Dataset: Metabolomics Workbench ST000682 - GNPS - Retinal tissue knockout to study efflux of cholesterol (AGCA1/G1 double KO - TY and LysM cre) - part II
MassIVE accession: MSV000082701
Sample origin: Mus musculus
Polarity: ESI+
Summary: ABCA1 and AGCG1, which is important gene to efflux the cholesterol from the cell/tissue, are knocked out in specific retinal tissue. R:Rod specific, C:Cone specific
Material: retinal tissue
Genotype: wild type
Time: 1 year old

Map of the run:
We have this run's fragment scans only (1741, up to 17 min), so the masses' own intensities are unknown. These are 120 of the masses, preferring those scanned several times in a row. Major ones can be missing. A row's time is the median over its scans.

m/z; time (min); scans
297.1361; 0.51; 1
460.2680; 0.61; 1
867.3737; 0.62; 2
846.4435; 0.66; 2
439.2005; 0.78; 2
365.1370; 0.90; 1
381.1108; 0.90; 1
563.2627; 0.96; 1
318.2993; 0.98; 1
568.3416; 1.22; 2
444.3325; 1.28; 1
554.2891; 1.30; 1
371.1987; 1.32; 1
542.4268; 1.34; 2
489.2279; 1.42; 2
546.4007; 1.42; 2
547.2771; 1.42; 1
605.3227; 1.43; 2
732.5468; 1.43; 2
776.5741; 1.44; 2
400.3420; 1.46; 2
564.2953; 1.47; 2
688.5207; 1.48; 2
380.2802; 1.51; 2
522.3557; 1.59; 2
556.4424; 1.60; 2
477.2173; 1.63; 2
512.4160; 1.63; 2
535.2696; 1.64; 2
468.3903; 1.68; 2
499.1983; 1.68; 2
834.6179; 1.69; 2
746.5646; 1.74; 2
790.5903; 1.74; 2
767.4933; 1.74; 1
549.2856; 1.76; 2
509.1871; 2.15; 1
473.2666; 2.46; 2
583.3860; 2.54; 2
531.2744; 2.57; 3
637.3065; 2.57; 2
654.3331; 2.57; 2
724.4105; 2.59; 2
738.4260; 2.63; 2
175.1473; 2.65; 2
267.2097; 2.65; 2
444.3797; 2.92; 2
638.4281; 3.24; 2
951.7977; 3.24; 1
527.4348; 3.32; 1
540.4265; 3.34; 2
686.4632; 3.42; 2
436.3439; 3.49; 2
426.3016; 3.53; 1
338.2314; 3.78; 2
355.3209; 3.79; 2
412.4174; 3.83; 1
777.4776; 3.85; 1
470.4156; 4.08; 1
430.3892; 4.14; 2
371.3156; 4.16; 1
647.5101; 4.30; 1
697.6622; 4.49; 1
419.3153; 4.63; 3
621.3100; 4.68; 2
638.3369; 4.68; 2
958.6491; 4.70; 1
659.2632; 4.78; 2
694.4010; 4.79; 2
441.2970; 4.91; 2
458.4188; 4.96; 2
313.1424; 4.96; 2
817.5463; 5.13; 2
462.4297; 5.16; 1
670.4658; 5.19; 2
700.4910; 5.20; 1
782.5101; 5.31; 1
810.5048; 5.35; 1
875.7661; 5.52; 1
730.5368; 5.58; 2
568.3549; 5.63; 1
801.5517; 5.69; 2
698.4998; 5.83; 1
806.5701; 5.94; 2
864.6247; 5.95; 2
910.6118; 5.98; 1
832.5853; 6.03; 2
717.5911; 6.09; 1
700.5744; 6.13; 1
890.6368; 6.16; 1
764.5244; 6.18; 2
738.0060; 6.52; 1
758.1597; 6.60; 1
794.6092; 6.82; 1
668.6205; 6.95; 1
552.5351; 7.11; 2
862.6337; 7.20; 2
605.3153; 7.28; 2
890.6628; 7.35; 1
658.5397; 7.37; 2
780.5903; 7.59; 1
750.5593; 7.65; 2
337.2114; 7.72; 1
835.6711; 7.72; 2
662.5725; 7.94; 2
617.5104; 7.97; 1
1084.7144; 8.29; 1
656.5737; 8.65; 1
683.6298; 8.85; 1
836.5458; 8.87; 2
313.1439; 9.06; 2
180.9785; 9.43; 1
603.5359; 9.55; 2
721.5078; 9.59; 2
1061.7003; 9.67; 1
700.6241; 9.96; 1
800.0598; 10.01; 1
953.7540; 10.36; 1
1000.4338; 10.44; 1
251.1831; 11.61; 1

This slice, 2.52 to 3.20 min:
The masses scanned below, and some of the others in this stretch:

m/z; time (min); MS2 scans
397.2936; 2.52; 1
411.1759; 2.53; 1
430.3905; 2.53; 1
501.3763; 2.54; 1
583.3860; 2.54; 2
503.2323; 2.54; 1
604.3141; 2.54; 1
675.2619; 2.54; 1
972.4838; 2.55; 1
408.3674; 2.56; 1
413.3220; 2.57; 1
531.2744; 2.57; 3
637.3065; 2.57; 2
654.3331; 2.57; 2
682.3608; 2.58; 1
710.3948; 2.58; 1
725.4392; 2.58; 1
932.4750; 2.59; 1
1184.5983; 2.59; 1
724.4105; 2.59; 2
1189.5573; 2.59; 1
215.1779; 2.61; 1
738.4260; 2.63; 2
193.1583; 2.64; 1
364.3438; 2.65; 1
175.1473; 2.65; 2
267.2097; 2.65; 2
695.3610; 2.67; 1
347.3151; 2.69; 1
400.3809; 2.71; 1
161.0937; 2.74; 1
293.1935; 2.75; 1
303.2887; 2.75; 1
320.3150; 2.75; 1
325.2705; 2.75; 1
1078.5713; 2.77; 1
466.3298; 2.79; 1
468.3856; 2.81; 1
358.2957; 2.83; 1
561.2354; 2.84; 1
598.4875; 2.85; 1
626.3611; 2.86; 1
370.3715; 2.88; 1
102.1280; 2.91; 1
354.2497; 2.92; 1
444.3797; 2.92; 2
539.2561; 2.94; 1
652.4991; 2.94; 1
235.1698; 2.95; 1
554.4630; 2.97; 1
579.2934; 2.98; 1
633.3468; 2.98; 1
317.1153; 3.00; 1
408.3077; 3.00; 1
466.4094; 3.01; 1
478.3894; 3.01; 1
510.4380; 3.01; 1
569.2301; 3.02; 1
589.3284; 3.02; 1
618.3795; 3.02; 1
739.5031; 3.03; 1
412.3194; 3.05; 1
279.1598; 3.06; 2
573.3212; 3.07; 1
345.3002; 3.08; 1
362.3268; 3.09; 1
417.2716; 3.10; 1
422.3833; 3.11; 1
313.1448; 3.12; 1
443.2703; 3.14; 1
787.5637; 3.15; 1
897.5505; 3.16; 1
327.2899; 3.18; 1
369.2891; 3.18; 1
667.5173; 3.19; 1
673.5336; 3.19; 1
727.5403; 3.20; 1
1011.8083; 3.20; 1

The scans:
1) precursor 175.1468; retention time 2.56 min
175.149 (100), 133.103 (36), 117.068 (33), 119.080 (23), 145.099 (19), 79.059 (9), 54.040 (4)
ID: Ion formula probably C13H19+. A better scan would help confirm this.

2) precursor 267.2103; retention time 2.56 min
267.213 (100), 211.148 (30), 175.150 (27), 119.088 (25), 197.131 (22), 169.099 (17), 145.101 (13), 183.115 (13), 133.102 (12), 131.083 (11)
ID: Ion formula probably C20H27+. A better scan would help confirm this.

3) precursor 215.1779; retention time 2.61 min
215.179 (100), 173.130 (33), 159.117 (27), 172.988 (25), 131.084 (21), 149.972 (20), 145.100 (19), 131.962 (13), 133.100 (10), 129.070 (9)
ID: Ion formula probably C16H23+. This spectrum alone may not be enough to confirm it.

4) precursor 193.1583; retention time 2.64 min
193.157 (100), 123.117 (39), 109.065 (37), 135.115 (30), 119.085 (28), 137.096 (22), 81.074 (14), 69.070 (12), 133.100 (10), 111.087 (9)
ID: C13H21O+; most likely C13H20O as [M+H]+. No structure assigned. Confidence 0.86.
Ranked candidates for C13H20O [M+H]+:
- beta-ionone, CC(=O)C=CC1=C(C)CCCC1(C)C, p=15%
- Ionone, CC(=O)C=CC1C(C)=CCCC1(C)C, p=13%
- 6,10-dimethylundeca-1,5,10-trien-1-one, C=C(C)CCCC(C)=CCCC=C=O, p=8%
- pseudoionone, CC(=O)C=CC=C(C)CCC=C(C)C, p=8%
- none of these, p=56%
Peak assignments:
- 193.157: C13H21O+ precursor
- 137.096: C9H13O+ (loss of C4H8)
- 123.117: C9H15+ (loss of C4H6O)
- 119.085: C9H11+ (loss of C4H10O)
- 109.065: C7H9O+ (loss of C6H12)
- 69.070: C5H9+

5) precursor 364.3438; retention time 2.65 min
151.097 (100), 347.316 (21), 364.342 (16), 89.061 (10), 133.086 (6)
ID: Likely 2-[2-(2-tetradecoxyethoxy)ethoxy]ethanol, CCCCCCCCCCCCCCOCCOCCOCCO or a close isomer (C20H42O4, [M+NH4]+). Confidence 0.72.
Peak assignments:
- 364.342: C20H46NO4+ precursor
- 347.316: C20H43O4+ (loss of NH3)
- 151.097: C6H15O4+

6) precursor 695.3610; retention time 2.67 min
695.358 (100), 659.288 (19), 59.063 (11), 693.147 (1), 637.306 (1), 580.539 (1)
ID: Ion formula probably C35H57N2O8P2+. This ion alone may not settle the call.

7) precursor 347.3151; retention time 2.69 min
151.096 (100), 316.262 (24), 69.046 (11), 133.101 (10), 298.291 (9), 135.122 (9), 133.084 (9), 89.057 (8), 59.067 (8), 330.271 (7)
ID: Elutes with scan 5, and the two masses fit one molecule, C20H42O4, as [M+NH4]+ there and [M+H]+ here. The ion is then C20H43O4+.
Ranked candidates for C20H42O4 [M+H]+:
- 2-[2-(2-tetradecoxyethoxy)ethoxy]ethanol, CCCCCCCCCCCCCCOCCOCCOCCO, p=39%
- 2-[2-(2-tetradecan-2-yloxyethoxy)ethoxy]ethanol, CCCCCCCCCCCCC(C)OCCOCCOCCO, p=6%
- 2-[2-(2-tetradecan-7-yloxyethoxy)ethoxy]ethanol, CCCCCCCC(CCCCCC)OCCOCCOCCO, p=4%
- 2-[2-(2-tetradecan-5-yloxyethoxy)ethoxy]ethanol, CCCCCCCCCC(CCCC)OCCOCCOCCO, p=3%
- none of these, p=48%
Peak assignments:
- 151.096: C6H15O4+
- 133.101: C10H13+

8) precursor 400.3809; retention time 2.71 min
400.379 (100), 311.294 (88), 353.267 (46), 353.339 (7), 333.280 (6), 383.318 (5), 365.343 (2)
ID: Ion formula probably C24H50NO3+. A better scan would help confirm this. Confidence 0.69.
Ranked candidates for C24H50NO3 [M]+:
- 2-hydroxyethyl-dimethyl-(2-octadecanoyloxyethyl)azanium, CCCCCCCCCCCCCCCCCC(=O)OCC[N+](C)(C)CCO, p=11%
- none of these, p=89%
Peak assignments:
- 400.379: C24H50NO3+ precursor
- 311.294: C20H39O2+ (loss of C4H11NO)

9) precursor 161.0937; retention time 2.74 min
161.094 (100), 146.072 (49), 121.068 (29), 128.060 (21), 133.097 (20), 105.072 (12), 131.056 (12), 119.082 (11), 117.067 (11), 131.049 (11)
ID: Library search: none. Formula: undetermined. Precursor loses C2H2O to 119.082. Fragments with one fitting formula: 133.097 C5H13N2O2+.

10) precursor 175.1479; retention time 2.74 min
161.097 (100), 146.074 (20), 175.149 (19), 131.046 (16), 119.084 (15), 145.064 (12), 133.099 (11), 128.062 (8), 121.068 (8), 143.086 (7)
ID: Ion formula probably C13H19+. A better scan would help confirm this. Much of the strong signal is not assigned to this ion.

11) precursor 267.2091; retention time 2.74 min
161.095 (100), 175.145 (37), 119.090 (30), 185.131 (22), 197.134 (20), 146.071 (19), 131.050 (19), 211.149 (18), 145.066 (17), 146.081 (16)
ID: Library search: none. Formula: undetermined.

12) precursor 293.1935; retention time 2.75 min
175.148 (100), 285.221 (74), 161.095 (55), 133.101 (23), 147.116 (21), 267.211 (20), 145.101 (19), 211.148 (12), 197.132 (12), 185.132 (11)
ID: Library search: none. Formula: undetermined.

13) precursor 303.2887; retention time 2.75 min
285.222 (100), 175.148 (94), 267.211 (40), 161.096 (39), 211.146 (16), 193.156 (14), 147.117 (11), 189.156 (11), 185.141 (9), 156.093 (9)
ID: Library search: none. Formula: undetermined.

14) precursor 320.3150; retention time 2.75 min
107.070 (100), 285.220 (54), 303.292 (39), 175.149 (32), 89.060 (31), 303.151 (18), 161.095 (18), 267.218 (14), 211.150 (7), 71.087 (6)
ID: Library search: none. Formula: undetermined. Fragments with one fitting formula: 107.070 C4H11O3+, 89.060 C4H9O2+.

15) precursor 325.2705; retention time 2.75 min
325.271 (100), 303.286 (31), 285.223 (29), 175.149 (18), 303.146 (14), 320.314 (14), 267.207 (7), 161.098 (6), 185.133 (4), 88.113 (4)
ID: Ion formula probably C18H38NaO3+. This ion alone may not settle the call.

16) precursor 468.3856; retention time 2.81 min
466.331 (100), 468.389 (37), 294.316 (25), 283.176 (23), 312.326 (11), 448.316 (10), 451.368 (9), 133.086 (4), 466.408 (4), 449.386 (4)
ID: Ion formula probably C24H54NO7+. A better scan would help confirm this.

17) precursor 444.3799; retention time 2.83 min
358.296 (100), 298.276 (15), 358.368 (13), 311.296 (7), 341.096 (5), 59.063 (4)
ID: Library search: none. Formula candidates: C24H50N3O4+ 0.62. Top candidate: [M+H]+ of C24H49N3O4. Under C24H50N3O4+: assigned product ions: 358.368 C22H48NO2+, 358.296 C20H40NO4+, 311.296 C20H39O2+, 298.276 C18H36NO2+.

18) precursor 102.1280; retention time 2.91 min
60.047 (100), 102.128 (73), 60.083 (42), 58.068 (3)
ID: Ion formula probably C6H16N+. Much of the strong signal is not assigned to this ion.

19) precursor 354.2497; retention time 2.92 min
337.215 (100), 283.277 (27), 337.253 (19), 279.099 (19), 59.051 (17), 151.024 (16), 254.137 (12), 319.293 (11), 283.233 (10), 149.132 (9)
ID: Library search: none. Formula: undetermined. Fragments with one fitting formula: 59.051 C3H7O+.

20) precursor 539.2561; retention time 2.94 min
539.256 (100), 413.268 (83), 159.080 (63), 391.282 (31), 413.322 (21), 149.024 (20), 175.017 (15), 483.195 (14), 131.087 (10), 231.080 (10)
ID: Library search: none. Formula: undetermined. Precursor loses C4H8 to 483.195. Fragments with one fitting formula: 131.087 C10H11+.

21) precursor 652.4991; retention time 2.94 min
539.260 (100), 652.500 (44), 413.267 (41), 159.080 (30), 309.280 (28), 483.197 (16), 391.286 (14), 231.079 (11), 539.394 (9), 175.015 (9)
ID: Composition C34H70NO10+; not identified further. A better scan would help confirm this. Much of the strong signal is not assigned to this ion.

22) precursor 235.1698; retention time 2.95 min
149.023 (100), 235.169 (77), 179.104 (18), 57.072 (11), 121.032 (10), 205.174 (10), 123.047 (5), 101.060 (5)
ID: Composition C15H23O2+; not identified further. A better scan would help confirm this. Much of the strong signal is not assigned to this ion.

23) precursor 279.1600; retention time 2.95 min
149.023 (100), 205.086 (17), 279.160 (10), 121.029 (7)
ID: [M+H]+ of C16H22O4; a weak lead is Dibutyl phthalate, CCCCOC(=O)c1ccccc1C(=O)OCCCC or something close to it. Confidence 0.52.
Ranked candidates for C16H22O4 [M+H]+:
- Dibutyl phthalate, CCCCOC(=O)c1ccccc1C(=O)OCCCC, p=35%
- Octyl hydrogen phthalate, CCCCCCCCOC(=O)c1ccccc1C(=O)O, p=9%
- Butyl isobutyl phthalate, CCCCOC(=O)c1ccccc1C(=O)OCC(C)C, p=8%
- none of these, p=48%
Peak assignments:
- 279.160: C16H23O4+ precursor
- 205.086: C12H13O3+ (loss of C4H10O)
- 149.023: C8H5O3+
- 121.029: C7H5O2+

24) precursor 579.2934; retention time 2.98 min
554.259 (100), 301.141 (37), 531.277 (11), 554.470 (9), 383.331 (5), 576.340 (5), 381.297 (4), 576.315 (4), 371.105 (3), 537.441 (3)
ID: Ion formula probably C32H44NaO8+. A better scan would help confirm this. Much of the strong signal is not assigned to this ion.

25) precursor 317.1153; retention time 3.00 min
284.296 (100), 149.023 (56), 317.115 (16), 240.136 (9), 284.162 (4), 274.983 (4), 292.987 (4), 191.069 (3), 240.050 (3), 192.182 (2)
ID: Composition C16H22KO4+; not identified further. A better scan would help confirm this. Much of the strong signal is not assigned to this ion.

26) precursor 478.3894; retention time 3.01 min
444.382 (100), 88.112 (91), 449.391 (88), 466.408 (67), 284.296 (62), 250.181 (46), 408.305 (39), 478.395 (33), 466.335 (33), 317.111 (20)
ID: Ion formula probably C29H52NO4+. Confidence 0.55.
Peak assignments:
- 478.395: C29H52NO4+ precursor
- 284.296: C18H38NO+
- 250.181: C15H24NO2+
- 88.112: C5H14N+

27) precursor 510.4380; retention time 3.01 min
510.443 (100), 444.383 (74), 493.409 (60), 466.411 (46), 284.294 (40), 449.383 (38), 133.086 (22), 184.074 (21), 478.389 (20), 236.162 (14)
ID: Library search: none. Formula: undetermined.

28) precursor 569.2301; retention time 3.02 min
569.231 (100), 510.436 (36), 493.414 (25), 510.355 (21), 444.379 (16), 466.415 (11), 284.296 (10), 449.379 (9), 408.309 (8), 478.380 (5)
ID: Ion formula probably C33H38KO6+. This ion alone may not settle the call. Much of the strong signal is not assigned to this ion.

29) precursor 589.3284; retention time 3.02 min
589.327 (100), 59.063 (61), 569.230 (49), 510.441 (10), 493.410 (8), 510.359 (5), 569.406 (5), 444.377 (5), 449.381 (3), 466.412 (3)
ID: Ion formula probably C35H45N2O6+. This ion alone may not settle the call. Much of the strong signal is not assigned to this ion.

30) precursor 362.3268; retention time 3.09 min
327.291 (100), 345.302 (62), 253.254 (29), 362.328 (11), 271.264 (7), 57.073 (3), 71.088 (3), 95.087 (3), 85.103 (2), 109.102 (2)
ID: Probably MG 17:0, C20H40O4, as [M+NH4]+. Confidence 0.83.
Peak assignments:
- 362.328: C20H44NO4+ precursor
- 345.302: C20H41O4+ (loss of NH3)
- 327.291: C20H39O3+ (loss of H2O + NH3)
- 271.264: C17H35O2+ (loss of C3H9NO2)
- 253.254: C17H33O+

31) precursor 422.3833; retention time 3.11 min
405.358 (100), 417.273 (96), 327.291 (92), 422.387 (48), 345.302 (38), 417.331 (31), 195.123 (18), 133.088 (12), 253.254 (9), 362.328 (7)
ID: Ion formula probably C23H52NO5+. This spectrum alone may not be enough to confirm it. Confidence 0.59.
Ranked candidates for C23H48O5 [M+NH4]+:
- 2-[2-[2-(2-pentadecoxyethoxy)ethoxy]ethoxy]ethanol, CCCCCCCCCCCCCCCOCCOCCOCCOCCO, p=26%
- none of these, p=74%
Peak assignments:
- 422.387: C23H52NO5+ precursor
- 405.358: C23H49O5+ (loss of NH3)
- 362.328: C20H44NO4+ (loss of C3H8O)
- 345.302: C20H41O4+
- 327.291: C20H39O3+
- 195.123: C8H19O5+

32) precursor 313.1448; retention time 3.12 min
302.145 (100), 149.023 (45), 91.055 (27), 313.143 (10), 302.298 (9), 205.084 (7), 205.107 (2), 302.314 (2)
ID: Composition C19H21O4+; not identified further. Much of the strong signal is not assigned to this ion.

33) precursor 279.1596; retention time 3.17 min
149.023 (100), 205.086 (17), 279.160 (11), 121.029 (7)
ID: [M+H]+ of C16H22O4; a weak lead is Dibutyl phthalate, CCCCOC(=O)c1ccccc1C(=O)OCCCC or something close to it. Confidence 0.52.
Ranked candidates for C16H22O4 [M+H]+:
- Dibutyl phthalate, CCCCOC(=O)c1ccccc1C(=O)OCCCC, p=34%
- Octyl hydrogen phthalate, CCCCCCCCOC(=O)c1ccccc1C(=O)O, p=8%
- Butyl isobutyl phthalate, CCCCOC(=O)c1ccccc1C(=O)OCC(C)C, p=8%
- none of these, p=50%
Peak assignments:
- 279.160: C16H23O4+ precursor
- 205.086: C12H13O3+ (loss of C4H10O)
- 149.023: C8H5O3+
- 121.029: C7H5O2+

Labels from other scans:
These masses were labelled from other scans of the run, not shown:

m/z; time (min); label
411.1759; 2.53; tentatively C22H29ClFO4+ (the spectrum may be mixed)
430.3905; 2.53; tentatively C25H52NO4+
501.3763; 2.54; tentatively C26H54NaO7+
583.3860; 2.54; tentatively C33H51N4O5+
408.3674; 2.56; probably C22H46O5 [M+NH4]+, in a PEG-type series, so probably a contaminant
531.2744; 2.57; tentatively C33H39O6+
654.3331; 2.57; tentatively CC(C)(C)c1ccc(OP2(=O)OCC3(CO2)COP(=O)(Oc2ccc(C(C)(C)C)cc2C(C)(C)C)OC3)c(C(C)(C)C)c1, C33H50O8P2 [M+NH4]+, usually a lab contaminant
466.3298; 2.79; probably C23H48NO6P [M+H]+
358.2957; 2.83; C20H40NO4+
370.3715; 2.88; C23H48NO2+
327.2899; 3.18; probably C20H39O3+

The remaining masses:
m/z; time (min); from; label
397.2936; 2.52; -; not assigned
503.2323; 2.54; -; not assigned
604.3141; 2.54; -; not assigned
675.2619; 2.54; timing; probably [M+K]+ of the molecule that gives 654.3331 (C33H50O8P2), usually a lab contaminant
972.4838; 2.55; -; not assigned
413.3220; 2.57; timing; probably [M+Na]+ of the molecule that gives 408.3674 (C22H46O5), in a PEG-type series, so probably a contaminant
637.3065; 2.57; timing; probably [M+H]+ of the molecule that gives 654.3331 (C33H50O8P2), usually a lab contaminant
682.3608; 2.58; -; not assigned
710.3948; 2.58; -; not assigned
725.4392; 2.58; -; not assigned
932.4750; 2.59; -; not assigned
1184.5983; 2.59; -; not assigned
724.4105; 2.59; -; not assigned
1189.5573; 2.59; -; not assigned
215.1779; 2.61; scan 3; tentatively C16H23+
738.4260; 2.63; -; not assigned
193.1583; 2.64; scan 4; probably C13H20O [M+H]+
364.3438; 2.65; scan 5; likely 2-[2-(2-tetradecoxyethoxy)ethoxy]ethanol or an isomer, C20H42O4 [M+NH4]+, usually a lab contaminant
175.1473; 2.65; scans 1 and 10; tentatively C13H19+
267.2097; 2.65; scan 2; tentatively C20H27+
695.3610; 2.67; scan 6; tentatively C35H57N2O8P2+
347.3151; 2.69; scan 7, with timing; probably [M+H]+ of the molecule that gives 364.3438 (likely 2-[2-(2-tetradecoxyethoxy)ethoxy]ethanol or an isomer), usually a lab contaminant
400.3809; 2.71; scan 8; tentatively C24H50NO3+
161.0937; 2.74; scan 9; not assigned
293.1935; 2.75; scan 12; not assigned
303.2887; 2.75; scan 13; not assigned
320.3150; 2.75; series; likely a PEG-type polymer or detergent, one of a series with steps of C2H4O
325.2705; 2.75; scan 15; tentatively C18H38NaO3+
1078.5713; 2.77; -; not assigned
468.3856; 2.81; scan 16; tentatively C24H54NO7+
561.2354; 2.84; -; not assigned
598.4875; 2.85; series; likely a PEG-type polymer or detergent, one of a series with steps of C2H4O
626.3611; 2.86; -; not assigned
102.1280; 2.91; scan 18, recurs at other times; tentatively C6H16N+ (the spectrum may be mixed) (perhaps background, or a peak's tail)
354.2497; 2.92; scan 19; not assigned
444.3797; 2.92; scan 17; not assigned
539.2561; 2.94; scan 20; not assigned
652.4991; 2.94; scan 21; probably C34H70NO10+ (the spectrum may be mixed)
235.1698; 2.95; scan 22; probably C15H23O2+ (the spectrum may be mixed)
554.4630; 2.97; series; likely a PEG-type polymer or detergent, one of a series with steps of C2H4O
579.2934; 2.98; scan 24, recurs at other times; tentatively C32H44NaO8+ (the spectrum may be mixed) (perhaps background, or a peak's tail)
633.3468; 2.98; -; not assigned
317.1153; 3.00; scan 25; probably C16H22KO4+ (the spectrum may be mixed)
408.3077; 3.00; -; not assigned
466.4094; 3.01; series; likely a PEG-type polymer or detergent, one of a series with steps of C2H4O
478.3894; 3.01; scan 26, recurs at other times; tentatively C29H52NO4+ (perhaps background, or a peak's tail)
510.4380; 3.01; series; likely a PEG-type polymer or detergent, one of a series with steps of C2H4O
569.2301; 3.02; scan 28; tentatively C33H38KO6+ (the spectrum may be mixed)
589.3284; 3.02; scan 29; tentatively C35H45N2O6+ (the spectrum may be mixed)
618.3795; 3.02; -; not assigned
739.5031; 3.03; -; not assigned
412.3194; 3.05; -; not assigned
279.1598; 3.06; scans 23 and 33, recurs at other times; tentatively Dibutyl phthalate or an isomer, C16H22O4 [M+H]+, usually a lab contaminant (perhaps background, or a peak's tail)
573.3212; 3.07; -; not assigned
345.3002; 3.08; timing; probably [M+H]+ of the molecule that gives 362.3268 (likely MG 17:0)
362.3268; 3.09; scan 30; likely MG 17:0, C20H40O4 [M+NH4]+
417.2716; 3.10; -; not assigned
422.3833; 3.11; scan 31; tentatively C23H52NO5+, in a PEG-type series, so probably a contaminant
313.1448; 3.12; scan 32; probably C19H21O4+ (the spectrum may be mixed)
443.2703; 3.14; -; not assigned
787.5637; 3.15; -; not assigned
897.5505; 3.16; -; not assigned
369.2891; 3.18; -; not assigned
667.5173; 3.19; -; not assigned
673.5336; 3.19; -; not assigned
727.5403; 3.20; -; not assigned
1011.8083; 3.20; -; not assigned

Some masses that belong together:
- At 2.56 min, 2 masses probably come from one molecule, C22H46O5, in a PEG-type series, so probably a contaminant: 408.3674 [M+NH4]+ and 413.3220 [M+Na]+.
- At 2.57 min, 3 masses probably come from one molecule, tentatively CC(C)(C)c1ccc(OP2(=O)OCC3(CO2)COP(=O)(Oc2ccc(C(C)(C)C)cc2C(C)(C)C)OC3)c(C(C)(C)C)c1 (C33H50O8P2), usually a lab contaminant: 654.3331 [M+NH4]+, 637.3065 [M+H]+ and 675.2619 [M+K]+.
- At 2.65 min, 2 masses probably come from one molecule, likely 2-[2-(2-tetradecoxyethoxy)ethoxy]ethanol or an isomer (C20H42O4), usually a lab contaminant: 364.3438 [M+NH4]+ and 347.3151 [M+H]+.
- At 3.09 min, 2 masses probably come from one molecule, likely MG 17:0 (C20H40O4): 362.3268 [M+NH4]+ and 345.3002 [M+H]+.